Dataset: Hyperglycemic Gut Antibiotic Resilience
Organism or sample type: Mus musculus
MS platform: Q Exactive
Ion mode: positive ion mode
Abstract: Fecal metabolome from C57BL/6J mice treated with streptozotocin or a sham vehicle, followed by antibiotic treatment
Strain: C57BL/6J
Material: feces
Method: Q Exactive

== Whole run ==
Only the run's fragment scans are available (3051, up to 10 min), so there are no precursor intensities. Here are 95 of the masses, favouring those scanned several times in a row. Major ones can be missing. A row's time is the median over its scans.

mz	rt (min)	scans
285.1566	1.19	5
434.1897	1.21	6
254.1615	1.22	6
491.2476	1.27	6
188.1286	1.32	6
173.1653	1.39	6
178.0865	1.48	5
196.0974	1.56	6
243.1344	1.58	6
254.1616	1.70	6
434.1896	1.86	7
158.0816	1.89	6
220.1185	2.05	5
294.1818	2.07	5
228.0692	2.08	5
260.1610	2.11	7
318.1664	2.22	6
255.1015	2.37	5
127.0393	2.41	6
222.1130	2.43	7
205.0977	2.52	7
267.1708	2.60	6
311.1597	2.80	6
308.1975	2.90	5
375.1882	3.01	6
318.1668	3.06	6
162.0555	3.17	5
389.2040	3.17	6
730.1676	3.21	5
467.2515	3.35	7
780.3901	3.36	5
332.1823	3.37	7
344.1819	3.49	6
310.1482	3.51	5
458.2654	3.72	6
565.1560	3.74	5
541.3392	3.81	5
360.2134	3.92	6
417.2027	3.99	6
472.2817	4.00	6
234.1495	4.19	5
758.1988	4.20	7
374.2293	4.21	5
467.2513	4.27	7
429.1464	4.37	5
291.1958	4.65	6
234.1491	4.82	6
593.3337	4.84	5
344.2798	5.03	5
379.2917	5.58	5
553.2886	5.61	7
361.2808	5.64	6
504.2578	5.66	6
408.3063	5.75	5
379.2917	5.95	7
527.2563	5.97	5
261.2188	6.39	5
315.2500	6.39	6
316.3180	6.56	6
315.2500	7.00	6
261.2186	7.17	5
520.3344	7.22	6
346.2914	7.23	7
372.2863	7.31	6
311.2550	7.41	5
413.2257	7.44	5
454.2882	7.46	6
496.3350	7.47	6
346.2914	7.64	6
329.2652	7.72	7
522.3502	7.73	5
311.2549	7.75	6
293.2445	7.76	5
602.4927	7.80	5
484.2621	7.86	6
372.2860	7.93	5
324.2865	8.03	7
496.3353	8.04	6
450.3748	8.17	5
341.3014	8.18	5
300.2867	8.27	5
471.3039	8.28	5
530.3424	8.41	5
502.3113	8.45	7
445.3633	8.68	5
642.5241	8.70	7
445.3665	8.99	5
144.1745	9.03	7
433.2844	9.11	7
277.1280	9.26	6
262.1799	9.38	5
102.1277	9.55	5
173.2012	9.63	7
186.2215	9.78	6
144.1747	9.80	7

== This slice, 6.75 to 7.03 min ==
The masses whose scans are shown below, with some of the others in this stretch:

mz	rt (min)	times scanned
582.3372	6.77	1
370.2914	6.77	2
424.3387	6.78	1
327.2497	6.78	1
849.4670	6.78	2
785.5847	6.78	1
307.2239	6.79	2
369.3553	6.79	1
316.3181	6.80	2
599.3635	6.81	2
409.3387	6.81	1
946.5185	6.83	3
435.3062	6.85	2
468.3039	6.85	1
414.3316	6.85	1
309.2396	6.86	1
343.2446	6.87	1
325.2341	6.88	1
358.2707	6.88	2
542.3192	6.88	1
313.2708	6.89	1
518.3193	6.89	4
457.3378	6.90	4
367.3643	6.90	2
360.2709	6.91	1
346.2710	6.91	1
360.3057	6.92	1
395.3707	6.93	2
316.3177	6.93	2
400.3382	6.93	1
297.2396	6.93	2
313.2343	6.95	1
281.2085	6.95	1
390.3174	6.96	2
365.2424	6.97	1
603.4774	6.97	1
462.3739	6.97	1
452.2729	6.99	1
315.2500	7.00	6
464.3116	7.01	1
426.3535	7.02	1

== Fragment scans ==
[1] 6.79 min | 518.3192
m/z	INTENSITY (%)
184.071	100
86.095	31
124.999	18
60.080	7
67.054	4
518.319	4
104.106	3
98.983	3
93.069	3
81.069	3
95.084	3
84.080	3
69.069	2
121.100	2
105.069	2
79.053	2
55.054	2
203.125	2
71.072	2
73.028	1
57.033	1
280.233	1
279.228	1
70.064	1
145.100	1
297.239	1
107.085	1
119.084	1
C26H48NO7P, [M+H]+: LPC 18:3 or an isomer (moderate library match).
Assigned peaks: 518.319: C26H49NO7P+ precursor; 184.071: C5H15NO4P+; 124.999: C2H6O4P+; 104.106: C5H14NO+; 95.084: C7H11+; 86.095: C5H12N+; 69.069: C5H9+; 67.054: C5H7+; 60.080: C3H10N+

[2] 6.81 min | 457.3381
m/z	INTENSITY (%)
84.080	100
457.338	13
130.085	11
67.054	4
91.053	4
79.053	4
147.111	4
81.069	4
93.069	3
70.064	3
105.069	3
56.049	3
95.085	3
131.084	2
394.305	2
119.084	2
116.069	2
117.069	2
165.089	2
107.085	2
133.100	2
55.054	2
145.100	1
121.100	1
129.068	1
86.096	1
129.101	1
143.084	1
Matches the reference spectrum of FA 22:6 amide of lysine: C28H44N2O3, ion [M+H]+. The chain is known only by its carbons and double bonds.
Assigned peaks: 457.338: C28H45N2O3+ precursor; 147.111: C6H15N2O2+; 145.100: C11H13+; 143.084: C11H11+; 133.100: C10H13+; 131.084: C10H11+; 130.085: C6H12NO2+; 129.101: C6H13N2O+; 129.068: C10H9+; 121.100: C9H13+; 119.084: C9H11+; 117.069: C9H9+; 107.085: C8H11+; 105.069: C8H9+; 95.085: C7H11+; 93.069: C7H9+; 91.053: C7H7+; 84.080: C5H10N+; 81.069: C6H9+; 79.053: C6H7+; 67.054: C5H7+; 56.049: C3H6N+; 55.054: C4H7+

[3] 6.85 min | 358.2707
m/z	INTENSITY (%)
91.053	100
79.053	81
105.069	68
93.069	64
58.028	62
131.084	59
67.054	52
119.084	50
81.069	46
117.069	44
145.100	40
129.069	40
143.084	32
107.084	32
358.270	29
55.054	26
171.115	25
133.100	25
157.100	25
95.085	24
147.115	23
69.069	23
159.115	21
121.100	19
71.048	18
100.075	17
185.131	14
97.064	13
Ion formula probably C23H36NO2+. This scan alone may not settle the call. Confidence 0.70.
Assigned peaks: 358.270: C23H36NO2+ precursor; 185.131: C14H17+; 171.115: C13H15+; 159.115: C12H15+; 157.100: C12H13+; 147.115: C11H15+; 145.100: C11H13+; 143.084: C11H11+; 133.100: C10H13+; 131.084: C10H11+; 129.069: C10H9+; 121.100: C9H13+; 119.084: C9H11+; 117.069: C9H9+; 107.084: C8H11+; 105.069: C8H9+; 100.075: C5H10NO+; 97.064: C6H9O+; 95.085: C7H11+; 93.069: C7H9+; 91.053: C7H7+; 81.069: C6H9+; 79.053: C6H7+; 71.048: C4H7O+; 69.069: C5H9+; 67.054: C5H7+; 58.028: C2H4NO+; 55.054: C4H7+

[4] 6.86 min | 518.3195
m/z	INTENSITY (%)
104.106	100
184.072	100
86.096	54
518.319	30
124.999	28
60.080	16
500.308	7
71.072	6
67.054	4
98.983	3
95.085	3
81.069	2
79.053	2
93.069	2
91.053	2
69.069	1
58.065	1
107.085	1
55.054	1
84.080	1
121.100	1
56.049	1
Ion C26H49NO7P+, likely [M+H]+ of C26H48NO7P; structure open. Confidence 0.89.
Assigned peaks: 518.319: C26H49NO7P+ precursor; 500.308: C26H47NO6P+ (loss of H2O); 184.072: C5H15NO4P+; 124.999: C2H6O4P+; 104.106: C5H14NO+; 86.096: C5H12N+; 60.080: C3H10N+

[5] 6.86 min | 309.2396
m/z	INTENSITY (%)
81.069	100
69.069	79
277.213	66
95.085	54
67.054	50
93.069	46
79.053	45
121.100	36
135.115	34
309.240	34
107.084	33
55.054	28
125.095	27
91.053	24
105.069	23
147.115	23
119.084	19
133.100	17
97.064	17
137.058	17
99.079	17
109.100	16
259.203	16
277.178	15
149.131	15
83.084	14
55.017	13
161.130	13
The ion is C19H33O3+. Confidence 0.90.
Assigned peaks: 309.240: C19H33O3+ precursor; 277.213: C18H29O2+ (loss of CH4O); 259.203: C18H27O+; 149.131: C11H17+; 147.115: C11H15+; 137.058: C8H9O2+; 135.115: C10H15+; 133.100: C10H13+; 125.095: C8H13O+; 121.100: C9H13+; 119.084: C9H11+; 109.100: C8H13+; 107.084: C8H11+; 105.069: C8H9+; 99.079: C6H11O+; 97.064: C6H9O+; 95.085: C7H11+; 93.069: C7H9+; 91.053: C7H7+; 83.084: C6H11+; 81.069: C6H9+; 79.053: C6H7+; 69.069: C5H9+; 67.054: C5H7+; 55.054: C4H7+; 55.017: C3H3O+

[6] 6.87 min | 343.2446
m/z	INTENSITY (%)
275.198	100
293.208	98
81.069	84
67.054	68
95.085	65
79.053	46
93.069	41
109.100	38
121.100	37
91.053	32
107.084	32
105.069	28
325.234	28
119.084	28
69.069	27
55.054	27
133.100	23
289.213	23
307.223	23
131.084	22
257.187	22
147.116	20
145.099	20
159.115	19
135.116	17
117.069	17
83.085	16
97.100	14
Precursor loses H2O to 325.234, 2 H2O to 307.223, 3 H2O to 289.213. Formula candidates: C19H35O5+, score 0.76. If right, neutral C19H34O5, [M+H]+. Assuming C19H35O5+: assigned product ions: 325.234 C19H33O4+, 307.223 C19H31O3+, 293.208 C18H29O3+, 289.213 C19H29O2+, 275.198 C18H27O2+, 257.187 C18H25O+, 159.115 C12H15+, 147.116 C11H15+, 145.099 C11H13+, 135.116 C10H15+, 133.100 C10H13+, 131.084 C10H11+, 121.100 C9H13+, 119.084 C9H11+, 117.069 C9H9+, 109.100 C8H13+, 107.084 C8H11+, 105.069 C8H9+, 97.100 C7H13+, 95.085 C7H11+, 93.069 C7H9+, 91.053 C7H7+, 83.085 C6H11+, 81.069 C6H9+, 79.053 C6H7+, 69.069 C5H9+, 67.054 C5H7+, 55.054 C4H7+.

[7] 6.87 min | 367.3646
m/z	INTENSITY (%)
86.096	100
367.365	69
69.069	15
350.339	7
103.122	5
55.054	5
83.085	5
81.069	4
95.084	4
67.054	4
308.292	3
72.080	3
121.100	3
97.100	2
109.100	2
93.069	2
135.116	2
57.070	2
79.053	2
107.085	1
Tentatively the lipid FA 18:1 amide of cadaverine (C23H46N2O, [M+H]+). This scan alone may not settle the call. Confidence 0.57.
Assigned peaks: 367.365: C23H47N2O+ precursor; 350.339: C23H44NO+ (loss of NH3); 103.122: C5H15N2+; 86.096: C5H12N+; 83.085: C6H11+; 81.069: C6H9+; 69.069: C5H9+; 55.054: C4H7+

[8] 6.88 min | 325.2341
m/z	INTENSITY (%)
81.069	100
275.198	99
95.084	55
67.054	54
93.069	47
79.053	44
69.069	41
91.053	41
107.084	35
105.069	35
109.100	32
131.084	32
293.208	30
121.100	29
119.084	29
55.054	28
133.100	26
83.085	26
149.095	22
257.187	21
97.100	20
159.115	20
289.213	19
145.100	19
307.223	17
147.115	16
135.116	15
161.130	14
Ion formula probably C19H33O4+. This ion alone may not settle the call. Confidence 0.75.
Assigned peaks: 307.223: C19H31O3+ (loss of H2O); 293.208: C18H29O3+ (loss of CH4O); 289.213: C19H29O2+ (loss of 2 H2O); 275.198: C18H27O2+; 257.187: C18H25O+; 159.115: C12H15+; 149.095: C10H13O+; 147.115: C11H15+; 145.100: C11H13+; 135.116: C10H15+; 133.100: C10H13+; 131.084: C10H11+; 121.100: C9H13+; 119.084: C9H11+; 109.100: C8H13+; 107.084: C8H11+; 105.069: C8H9+; 97.100: C7H13+; 95.084: C7H11+; 93.069: C7H9+; 91.053: C7H7+; 83.085: C6H11+; 81.069: C6H9+; 79.053: C6H7+; 69.069: C5H9+; 67.054: C5H7+; 55.054: C4H7+

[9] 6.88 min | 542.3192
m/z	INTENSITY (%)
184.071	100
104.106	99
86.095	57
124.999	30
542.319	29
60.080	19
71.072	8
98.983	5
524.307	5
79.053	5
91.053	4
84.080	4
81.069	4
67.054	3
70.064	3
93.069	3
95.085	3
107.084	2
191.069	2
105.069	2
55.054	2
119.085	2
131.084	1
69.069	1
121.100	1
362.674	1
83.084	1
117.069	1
[M+H]+ of C28H48NO7P. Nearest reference: LPC 20:5; the fit is partial. The chain is known only by its carbons and double bonds.
Assigned peaks: 542.319: C28H49NO7P+ precursor; 524.307: C28H47NO6P+ (loss of H2O); 184.071: C5H15NO4P+; 124.999: C2H6O4P+; 104.106: C5H14NO+; 86.095: C5H12N+; 60.080: C3H10N+

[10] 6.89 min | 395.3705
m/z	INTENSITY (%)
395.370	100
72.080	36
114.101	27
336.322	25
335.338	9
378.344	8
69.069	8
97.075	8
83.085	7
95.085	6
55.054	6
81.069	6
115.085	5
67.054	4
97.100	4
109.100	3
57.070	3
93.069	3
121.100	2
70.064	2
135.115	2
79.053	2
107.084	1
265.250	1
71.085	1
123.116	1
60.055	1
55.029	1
Ion C23H47N4O+, likely [M+H]+ of C23H46N4O; structure open. This scan alone may not settle the call. Confidence 0.80.
Assigned peaks: 395.370: C23H47N4O+ precursor; 378.344: C23H44N3O+ (loss of NH3); 336.322: C22H42NO+ (loss of CH5N3); 335.338: C22H43N2+ (loss of CH4N2O); 135.115: C10H15+; 121.100: C9H13+; 115.085: C5H11N2O+; 114.101: C5H12N3+; 109.100: C8H13+; 107.084: C8H11+; 97.100: C7H13+; 97.075: C5H9N2+; 95.085: C7H11+; 93.069: C7H9+; 83.085: C6H11+; 81.069: C6H9+; 79.053: C6H7+; 72.080: C4H10N+; 70.064: C4H8N+; 69.069: C5H9+; 67.054: C5H7+; 57.070: C4H9+; 55.054: C4H7+

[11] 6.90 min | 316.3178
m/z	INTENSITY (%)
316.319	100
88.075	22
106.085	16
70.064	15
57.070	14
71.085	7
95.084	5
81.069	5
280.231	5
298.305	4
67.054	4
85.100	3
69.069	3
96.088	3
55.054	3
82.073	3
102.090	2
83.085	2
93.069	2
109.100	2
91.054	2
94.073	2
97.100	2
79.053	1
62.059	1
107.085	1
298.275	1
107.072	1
The ion is C19H42NO2+. Confidence 1.00.
Assigned peaks: 316.319: C19H42NO2+ precursor; 109.100: C8H13+; 107.085: C8H11+; 97.100: C7H13+; 95.084: C7H11+; 93.069: C7H9+; 85.100: C6H13+; 83.085: C6H11+; 81.069: C6H9+; 79.053: C6H7+; 71.085: C5H11+; 69.069: C5H9+; 67.054: C5H7+; 57.070: C4H9+; 55.054: C4H7+

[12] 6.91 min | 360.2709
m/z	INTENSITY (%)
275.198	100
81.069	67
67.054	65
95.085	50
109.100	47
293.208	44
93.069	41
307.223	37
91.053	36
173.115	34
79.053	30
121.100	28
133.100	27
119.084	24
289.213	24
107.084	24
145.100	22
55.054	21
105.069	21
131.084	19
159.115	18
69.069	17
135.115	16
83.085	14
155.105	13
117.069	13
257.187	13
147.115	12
Fragments with one fitting formula: 83.085 C6H11+, 69.069 C5H9+, 55.054 C4H7+. Formula candidates: C19H38NO5+, score 0.32.

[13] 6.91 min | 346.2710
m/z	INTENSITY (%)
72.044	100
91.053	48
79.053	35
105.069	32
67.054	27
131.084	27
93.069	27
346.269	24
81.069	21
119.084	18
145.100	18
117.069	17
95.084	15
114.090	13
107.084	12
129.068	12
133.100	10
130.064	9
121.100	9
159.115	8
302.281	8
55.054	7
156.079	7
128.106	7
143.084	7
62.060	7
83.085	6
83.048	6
Ion formula probably C22H36NO2+. This scan alone may not settle the call. Confidence 0.85.
Assigned peaks: 302.281: C21H36N+ (loss of CO2); 159.115: C12H15+; 156.079: C11H10N+; 145.100: C11H13+; 143.084: C11H11+; 133.100: C10H13+; 131.084: C10H11+; 130.064: C9H8N+; 129.068: C10H9+; 128.106: C7H14NO+; 121.100: C9H13+; 119.084: C9H11+; 117.069: C9H9+; 114.090: C6H12NO+; 107.084: C8H11+; 105.069: C8H9+; 95.084: C7H11+; 93.069: C7H9+; 91.053: C7H7+; 83.085: C6H11+; 83.048: C5H7O+; 81.069: C6H9+; 79.053: C6H7+; 72.044: C3H6NO+; 67.054: C5H7+; 62.060: C2H8NO+; 55.054: C4H7+

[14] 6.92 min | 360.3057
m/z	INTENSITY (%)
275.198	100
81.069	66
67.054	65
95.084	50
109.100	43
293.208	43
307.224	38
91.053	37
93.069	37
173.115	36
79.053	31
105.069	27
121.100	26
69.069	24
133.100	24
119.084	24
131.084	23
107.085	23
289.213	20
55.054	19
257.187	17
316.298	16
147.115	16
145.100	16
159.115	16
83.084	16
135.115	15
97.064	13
Fragments with one fitting formula: 83.084 C6H11+, 69.069 C5H9+, 55.054 C4H7+.

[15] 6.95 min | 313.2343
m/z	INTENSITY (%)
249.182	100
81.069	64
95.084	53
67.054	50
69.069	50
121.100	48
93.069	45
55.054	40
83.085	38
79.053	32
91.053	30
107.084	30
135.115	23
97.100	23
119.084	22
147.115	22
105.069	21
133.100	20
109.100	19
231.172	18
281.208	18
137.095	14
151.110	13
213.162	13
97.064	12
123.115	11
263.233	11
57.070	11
[M+H]+ of C18H32O4; a weak lead is dimethyl (E)-hexadec-7-enedioate, COC(=O)CCCCCC=CCCCCCCCC(=O)OC or something close to it. Confidence 0.50.
Ranked candidates for C18H32O4 [M+H]+: dimethyl (E)-hexadec-7-enedioate, COC(=O)CCCCCC=CCCCCCCCC(=O)OC 35%; something else 65%
Assigned peaks: 281.208: C17H29O3+ (loss of CH4O); 249.182: C16H25O2+; 231.172: C16H23O+; 213.162: C16H21+; 151.110: C10H15O+; 147.115: C11H15+; 137.095: C9H13O+; 135.115: C10H15+; 133.100: C10H13+; 123.115: C9H15+; 121.100: C9H13+; 119.084: C9H11+; 109.100: C8H13+; 107.084: C8H11+; 105.069: C8H9+; 97.100: C7H13+; 97.064: C6H9O+; 95.084: C7H11+; 93.069: C7H9+; 91.053: C7H7+; 83.085: C6H11+; 81.069: C6H9+; 79.053: C6H7+; 69.069: C5H9+; 67.054: C5H7+; 57.070: C4H9+; 55.054: C4H7+

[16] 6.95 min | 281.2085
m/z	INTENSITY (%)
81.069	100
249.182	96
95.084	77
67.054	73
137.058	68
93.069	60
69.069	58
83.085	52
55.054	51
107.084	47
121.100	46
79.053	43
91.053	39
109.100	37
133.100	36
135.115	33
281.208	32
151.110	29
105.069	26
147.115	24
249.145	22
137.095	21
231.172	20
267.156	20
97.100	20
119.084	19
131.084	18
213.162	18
The ion is C17H29O3+. Confidence 1.00.
Assigned peaks: 281.208: C17H29O3+ precursor; 231.172: C16H23O+; 213.162: C16H21+; 151.110: C10H15O+; 147.115: C11H15+; 137.095: C9H13O+; 137.058: C8H9O2+; 135.115: C10H15+; 133.100: C10H13+; 131.084: C10H11+; 121.100: C9H13+; 119.084: C9H11+; 109.100: C8H13+; 107.084: C8H11+; 105.069: C8H9+; 97.100: C7H13+; 95.084: C7H11+; 93.069: C7H9+; 91.053: C7H7+; 83.085: C6H11+; 81.069: C6H9+; 79.053: C6H7+; 69.069: C5H9+; 67.054: C5H7+; 55.054: C4H7+

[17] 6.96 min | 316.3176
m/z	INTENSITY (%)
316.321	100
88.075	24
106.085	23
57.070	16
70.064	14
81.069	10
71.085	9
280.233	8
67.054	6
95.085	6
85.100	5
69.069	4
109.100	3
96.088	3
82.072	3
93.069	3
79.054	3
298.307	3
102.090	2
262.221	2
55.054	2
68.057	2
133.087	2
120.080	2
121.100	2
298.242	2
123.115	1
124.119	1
The ion is C19H42NO2+. Confidence 1.00.
Assigned peaks: 316.321: C19H42NO2+ precursor; 298.307: C19H40NO+ (loss of H2O); 123.115: C9H15+; 121.100: C9H13+; 109.100: C8H13+; 95.085: C7H11+; 93.069: C7H9+; 85.100: C6H13+; 81.069: C6H9+; 79.054: C6H7+; 71.085: C5H11+; 69.069: C5H9+; 67.054: C5H7+; 57.070: C4H9+; 55.054: C4H7+

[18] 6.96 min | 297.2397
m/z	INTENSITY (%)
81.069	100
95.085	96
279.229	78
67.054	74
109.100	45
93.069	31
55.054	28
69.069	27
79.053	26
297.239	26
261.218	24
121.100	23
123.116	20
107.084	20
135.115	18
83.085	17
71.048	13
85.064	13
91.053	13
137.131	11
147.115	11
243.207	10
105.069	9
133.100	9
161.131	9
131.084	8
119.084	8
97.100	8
Ion formula probably C18H33O3+. This ion alone may not settle the call. Confidence 0.78.
Assigned peaks: 297.239: C18H33O3+ precursor; 279.229: C18H31O2+ (loss of H2O); 161.131: C12H17+; 147.115: C11H15+; 137.131: C10H17+; 135.115: C10H15+; 133.100: C10H13+; 131.084: C10H11+; 123.116: C9H15+; 121.100: C9H13+; 119.084: C9H11+; 109.100: C8H13+; 107.084: C8H11+; 105.069: C8H9+; 97.100: C7H13+; 95.085: C7H11+; 93.069: C7H9+; 91.053: C7H7+; 85.064: C5H9O+; 83.085: C6H11+; 81.069: C6H9+; 79.053: C6H7+; 71.048: C4H7O+; 69.069: C5H9+; 67.054: C5H7+; 55.054: C4H7+

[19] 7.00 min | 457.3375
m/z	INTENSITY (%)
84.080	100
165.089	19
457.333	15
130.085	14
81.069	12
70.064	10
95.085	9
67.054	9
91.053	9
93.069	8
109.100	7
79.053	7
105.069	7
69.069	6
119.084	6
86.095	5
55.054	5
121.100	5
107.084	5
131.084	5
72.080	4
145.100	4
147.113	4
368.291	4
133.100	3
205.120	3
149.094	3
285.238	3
Tentatively the lipid FA 22:6 amide of lysine (C28H44N2O3, [M+H]+). This scan alone may not settle the call. Confidence 0.55.
Assigned peaks: 165.089: C10H13O2+; 145.100: C11H13+; 131.084: C10H11+; 130.085: C6H12NO2+; 121.100: C9H13+; 119.084: C9H11+; 109.100: C8H13+; 107.084: C8H11+; 105.069: C8H9+; 95.085: C7H11+; 93.069: C7H9+; 91.053: C7H7+; 86.095: C5H12N+; 84.080: C5H10N+; 81.069: C6H9+; 79.053: C6H7+; 72.080: C4H10N+; 70.064: C4H8N+; 69.069: C5H9+; 67.054: C5H7+; 55.054: C4H7+

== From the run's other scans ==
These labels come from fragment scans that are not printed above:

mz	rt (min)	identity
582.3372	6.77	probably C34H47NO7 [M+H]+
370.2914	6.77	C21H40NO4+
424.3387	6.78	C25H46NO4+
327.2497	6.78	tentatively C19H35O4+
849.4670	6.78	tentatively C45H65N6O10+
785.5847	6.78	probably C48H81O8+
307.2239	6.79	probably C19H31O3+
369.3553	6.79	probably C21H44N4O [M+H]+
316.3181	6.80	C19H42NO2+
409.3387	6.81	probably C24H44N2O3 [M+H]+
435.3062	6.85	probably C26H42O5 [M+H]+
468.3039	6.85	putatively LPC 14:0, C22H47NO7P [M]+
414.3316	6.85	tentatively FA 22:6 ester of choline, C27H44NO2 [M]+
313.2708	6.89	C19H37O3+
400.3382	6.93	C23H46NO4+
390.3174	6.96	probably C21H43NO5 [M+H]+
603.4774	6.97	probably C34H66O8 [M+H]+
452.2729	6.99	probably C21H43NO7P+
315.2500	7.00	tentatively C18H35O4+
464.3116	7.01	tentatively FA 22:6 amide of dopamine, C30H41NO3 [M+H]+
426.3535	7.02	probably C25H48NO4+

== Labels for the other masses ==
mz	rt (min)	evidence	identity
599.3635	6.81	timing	probably [M+NH4]+ of the molecule that gives 582.3372 (C34H47NO7)
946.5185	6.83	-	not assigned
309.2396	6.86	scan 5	C19H33O3+
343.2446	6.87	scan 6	not assigned
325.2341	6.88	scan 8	tentatively C19H33O4+
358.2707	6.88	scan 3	tentatively C23H36NO2+
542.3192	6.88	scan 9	tentatively LPC 20:5 or an isomer, C28H48NO7P [M+H]+
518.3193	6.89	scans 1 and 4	tentatively LPC 18:3 or an isomer, C26H48NO7P [M+H]+
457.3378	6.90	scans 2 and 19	putatively FA 22:6 amide of lysine, C28H44N2O3 [M+H]+
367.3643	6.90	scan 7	tentatively FA 18:1 amide of cadaverine, C23H46N2O [M+H]+
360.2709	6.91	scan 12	not assigned
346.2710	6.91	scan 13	tentatively C22H36NO2+
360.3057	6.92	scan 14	not assigned
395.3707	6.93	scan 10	probably C23H46N4O [M+H]+
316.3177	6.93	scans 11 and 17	C19H42NO2+
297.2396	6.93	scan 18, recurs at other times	tentatively C18H33O3+ (perhaps background, or a peak's tail)
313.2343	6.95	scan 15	tentatively dimethyl (E)-hexadec-7-enedioate or an isomer, C18H32O4 [M+H]+
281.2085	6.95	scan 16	C17H29O3+
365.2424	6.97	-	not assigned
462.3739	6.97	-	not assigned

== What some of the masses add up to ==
- At 6.77 min, 2 masses probably come from one molecule, C34H47NO7: 582.3372 [M+H]+ and 599.3635 [M+NH4]+.